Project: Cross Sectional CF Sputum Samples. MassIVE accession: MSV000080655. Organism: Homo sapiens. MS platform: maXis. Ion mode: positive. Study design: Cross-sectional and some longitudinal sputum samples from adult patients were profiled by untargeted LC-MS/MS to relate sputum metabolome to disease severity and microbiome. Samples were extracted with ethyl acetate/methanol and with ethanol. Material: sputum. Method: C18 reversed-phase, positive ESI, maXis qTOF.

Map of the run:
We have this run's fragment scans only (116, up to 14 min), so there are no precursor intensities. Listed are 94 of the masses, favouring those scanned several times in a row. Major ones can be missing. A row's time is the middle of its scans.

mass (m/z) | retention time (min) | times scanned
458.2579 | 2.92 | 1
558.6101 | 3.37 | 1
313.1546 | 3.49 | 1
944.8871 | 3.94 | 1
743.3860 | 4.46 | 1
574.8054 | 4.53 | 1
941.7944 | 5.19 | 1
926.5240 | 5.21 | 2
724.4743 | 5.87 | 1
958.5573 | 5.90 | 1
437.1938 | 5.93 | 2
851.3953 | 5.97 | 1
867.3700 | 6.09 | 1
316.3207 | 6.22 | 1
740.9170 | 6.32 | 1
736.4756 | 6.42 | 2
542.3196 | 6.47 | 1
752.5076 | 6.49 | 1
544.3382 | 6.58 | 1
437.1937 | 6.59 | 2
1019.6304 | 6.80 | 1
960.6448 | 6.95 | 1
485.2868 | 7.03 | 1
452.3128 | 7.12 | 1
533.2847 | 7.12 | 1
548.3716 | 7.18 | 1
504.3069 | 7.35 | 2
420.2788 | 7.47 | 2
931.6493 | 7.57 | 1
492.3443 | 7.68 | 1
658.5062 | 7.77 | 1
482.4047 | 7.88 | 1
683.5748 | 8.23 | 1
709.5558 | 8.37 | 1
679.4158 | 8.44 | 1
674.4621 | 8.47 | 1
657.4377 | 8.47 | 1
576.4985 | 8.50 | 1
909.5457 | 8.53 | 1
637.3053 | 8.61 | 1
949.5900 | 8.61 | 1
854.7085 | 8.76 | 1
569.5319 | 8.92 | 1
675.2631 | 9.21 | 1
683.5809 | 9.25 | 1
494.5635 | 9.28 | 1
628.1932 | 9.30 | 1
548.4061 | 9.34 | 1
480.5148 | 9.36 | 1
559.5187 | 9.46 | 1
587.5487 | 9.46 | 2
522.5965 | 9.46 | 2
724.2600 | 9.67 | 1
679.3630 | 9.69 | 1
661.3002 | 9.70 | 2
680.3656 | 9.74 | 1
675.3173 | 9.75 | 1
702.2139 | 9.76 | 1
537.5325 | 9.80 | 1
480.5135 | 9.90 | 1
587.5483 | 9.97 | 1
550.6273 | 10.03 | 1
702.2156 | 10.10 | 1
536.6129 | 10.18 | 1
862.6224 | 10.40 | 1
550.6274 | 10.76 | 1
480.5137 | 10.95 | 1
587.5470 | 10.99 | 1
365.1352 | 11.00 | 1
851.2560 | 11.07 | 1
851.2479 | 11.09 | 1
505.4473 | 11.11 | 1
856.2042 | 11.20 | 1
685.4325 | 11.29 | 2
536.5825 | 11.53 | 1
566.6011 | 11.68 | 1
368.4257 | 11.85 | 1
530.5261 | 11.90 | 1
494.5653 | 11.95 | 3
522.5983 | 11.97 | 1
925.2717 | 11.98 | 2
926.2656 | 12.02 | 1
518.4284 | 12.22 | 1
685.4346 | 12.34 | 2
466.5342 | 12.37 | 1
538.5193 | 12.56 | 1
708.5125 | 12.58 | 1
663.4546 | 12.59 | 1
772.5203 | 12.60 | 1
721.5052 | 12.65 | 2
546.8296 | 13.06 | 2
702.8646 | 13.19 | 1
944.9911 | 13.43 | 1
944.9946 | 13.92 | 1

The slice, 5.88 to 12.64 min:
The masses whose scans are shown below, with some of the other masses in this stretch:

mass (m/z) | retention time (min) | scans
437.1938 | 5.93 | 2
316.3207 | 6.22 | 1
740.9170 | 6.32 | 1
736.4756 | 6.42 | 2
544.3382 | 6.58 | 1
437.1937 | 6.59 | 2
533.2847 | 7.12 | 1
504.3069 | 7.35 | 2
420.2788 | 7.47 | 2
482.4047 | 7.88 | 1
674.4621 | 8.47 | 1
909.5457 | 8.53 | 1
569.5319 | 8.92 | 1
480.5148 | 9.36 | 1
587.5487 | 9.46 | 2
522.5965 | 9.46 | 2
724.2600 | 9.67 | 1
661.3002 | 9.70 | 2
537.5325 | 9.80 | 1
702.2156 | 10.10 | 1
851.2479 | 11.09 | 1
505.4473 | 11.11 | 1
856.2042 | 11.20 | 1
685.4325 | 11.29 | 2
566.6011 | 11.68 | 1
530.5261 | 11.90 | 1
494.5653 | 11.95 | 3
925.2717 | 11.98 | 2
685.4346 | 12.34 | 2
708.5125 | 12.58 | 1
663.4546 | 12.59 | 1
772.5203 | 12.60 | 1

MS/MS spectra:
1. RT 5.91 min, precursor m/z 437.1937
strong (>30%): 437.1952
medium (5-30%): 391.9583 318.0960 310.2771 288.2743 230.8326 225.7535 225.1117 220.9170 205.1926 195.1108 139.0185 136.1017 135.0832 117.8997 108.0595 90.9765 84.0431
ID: Ion formula probably C24H30NaO6+. A better scan would help confirm this. Much of the strong signal is not assigned to this ion.

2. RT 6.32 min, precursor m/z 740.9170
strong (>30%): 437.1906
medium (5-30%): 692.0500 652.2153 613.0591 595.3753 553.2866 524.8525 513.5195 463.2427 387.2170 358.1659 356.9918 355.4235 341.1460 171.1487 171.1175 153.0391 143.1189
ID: Low-mass fragments fit 171.1175 C13H15+, 143.1189 C7H15N2O+.

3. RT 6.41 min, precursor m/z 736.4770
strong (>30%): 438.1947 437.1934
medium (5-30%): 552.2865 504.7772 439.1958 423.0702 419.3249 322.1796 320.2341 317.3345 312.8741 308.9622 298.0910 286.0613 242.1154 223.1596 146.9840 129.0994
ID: Ion formula probably C44H66NO8+.
Fragment ions: 437.1934 C26H29O6+ | 322.1796 C21H24NO2+ | 298.0910 C13H16NO7+

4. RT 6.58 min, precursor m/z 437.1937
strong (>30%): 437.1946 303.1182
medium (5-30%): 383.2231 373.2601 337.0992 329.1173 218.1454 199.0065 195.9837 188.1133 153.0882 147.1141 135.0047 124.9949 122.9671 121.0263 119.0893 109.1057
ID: Ion formula probably C24H30NaO6+. A better scan would help confirm this.

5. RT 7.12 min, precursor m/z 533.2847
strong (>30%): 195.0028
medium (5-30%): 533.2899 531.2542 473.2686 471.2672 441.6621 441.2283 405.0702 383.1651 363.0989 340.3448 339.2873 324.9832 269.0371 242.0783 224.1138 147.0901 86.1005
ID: Ion formula probably C24H47NaO9P+.

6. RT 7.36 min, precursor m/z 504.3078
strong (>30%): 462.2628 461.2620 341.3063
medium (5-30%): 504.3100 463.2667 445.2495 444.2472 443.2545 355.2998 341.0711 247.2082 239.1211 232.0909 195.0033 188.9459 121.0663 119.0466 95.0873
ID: A weak lead: LPE 18:0, C23H48NO7P, [M+Na]+.
Fragment ions: 504.3100 C23H48NNaO7P+ precursor | 461.2620 C21H43NaO7P+ (loss of C2H5N) | 444.2472 C20H40NNaO6P+ (loss of C3H8O) | 443.2545 C21H41NaO6P+ (loss of C2H7NO) | 341.3063 C21H41O3+ (loss of C2H7NNaO4P) | 195.0033 C3H9NaO6P+

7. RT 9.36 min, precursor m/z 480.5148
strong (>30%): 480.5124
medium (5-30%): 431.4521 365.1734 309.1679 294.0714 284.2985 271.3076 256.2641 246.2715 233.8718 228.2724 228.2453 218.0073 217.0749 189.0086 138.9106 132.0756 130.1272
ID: Ion formula probably C32H66NO+.

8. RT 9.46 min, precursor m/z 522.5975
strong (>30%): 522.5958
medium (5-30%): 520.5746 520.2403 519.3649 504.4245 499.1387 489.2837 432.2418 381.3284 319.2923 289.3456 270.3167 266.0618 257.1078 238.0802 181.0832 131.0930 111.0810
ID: Ion formula probably C36H76N+. Much of the strong signal is not assigned to this ion.

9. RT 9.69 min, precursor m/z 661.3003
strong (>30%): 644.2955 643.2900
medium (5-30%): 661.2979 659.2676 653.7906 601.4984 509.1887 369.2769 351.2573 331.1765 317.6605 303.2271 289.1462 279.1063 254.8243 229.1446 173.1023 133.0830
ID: Mass differences fit H2O to 643.2900. Low-mass fragments fit 173.1023 C6H13N4O2+.

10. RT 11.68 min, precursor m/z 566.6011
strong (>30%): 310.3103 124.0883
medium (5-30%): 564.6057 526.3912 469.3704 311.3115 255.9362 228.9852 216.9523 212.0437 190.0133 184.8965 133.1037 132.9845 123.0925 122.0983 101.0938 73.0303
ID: Low-mass fragments fit 123.0925 C7H11N2+.

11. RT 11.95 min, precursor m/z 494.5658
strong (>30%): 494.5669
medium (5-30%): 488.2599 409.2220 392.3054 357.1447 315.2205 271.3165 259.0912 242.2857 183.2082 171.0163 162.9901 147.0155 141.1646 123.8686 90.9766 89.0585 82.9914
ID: Ion formula probably C34H72N+.

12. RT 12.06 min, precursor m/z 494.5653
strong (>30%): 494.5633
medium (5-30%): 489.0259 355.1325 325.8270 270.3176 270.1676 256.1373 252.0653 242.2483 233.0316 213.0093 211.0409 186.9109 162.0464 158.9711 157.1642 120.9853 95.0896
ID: Ion formula probably C34H72N+.

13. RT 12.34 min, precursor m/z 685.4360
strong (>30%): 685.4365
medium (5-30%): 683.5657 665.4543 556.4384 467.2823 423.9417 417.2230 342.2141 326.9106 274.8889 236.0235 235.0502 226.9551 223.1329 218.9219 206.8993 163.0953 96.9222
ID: Ion formula probably C42H63NaO4P+. This ion alone may not settle the call.

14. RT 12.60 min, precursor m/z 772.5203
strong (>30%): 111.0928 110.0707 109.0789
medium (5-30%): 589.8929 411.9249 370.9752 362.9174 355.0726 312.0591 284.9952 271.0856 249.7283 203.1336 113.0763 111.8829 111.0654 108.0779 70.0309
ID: Low-mass fragments fit 111.0654 C4H7N4+, 110.0707 C5H8N3+. Commonly read as 110.0707 (histidine immonium), though other structures fit.

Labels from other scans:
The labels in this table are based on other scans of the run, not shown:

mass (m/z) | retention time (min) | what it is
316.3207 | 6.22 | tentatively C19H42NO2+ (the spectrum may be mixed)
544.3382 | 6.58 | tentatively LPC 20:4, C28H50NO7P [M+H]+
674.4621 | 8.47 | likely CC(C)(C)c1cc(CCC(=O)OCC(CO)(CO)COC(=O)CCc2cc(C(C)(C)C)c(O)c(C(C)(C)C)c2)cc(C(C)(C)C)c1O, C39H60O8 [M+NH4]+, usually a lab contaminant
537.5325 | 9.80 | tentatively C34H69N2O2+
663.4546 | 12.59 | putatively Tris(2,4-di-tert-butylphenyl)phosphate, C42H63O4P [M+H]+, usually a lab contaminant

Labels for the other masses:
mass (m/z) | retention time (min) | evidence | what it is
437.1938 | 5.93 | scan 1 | tentatively C24H30NaO6+ (the spectrum may be mixed)
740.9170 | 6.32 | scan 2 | unknown
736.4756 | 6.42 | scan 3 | tentatively C44H66NO8+
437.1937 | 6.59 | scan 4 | tentatively C24H30NaO6+
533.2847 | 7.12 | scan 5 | tentatively C24H47NaO9P+
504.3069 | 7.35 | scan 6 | tentatively LPE 18:0, C23H48NO7P [M+Na]+
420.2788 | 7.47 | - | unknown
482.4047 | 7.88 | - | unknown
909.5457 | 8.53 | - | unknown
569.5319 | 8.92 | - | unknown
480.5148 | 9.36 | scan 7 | tentatively C32H66NO+
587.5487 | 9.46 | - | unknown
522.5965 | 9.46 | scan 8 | tentatively C36H76N+ (the spectrum may be mixed)
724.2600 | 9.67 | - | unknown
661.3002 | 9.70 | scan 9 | unknown
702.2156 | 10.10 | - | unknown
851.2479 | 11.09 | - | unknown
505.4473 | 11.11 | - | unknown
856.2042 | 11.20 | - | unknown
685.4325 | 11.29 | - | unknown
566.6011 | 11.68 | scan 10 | unknown
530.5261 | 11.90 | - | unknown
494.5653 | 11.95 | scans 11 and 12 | tentatively C34H72N+
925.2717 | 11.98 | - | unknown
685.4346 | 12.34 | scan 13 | tentatively C42H63NaO4P+
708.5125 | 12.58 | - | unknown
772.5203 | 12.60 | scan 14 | unknown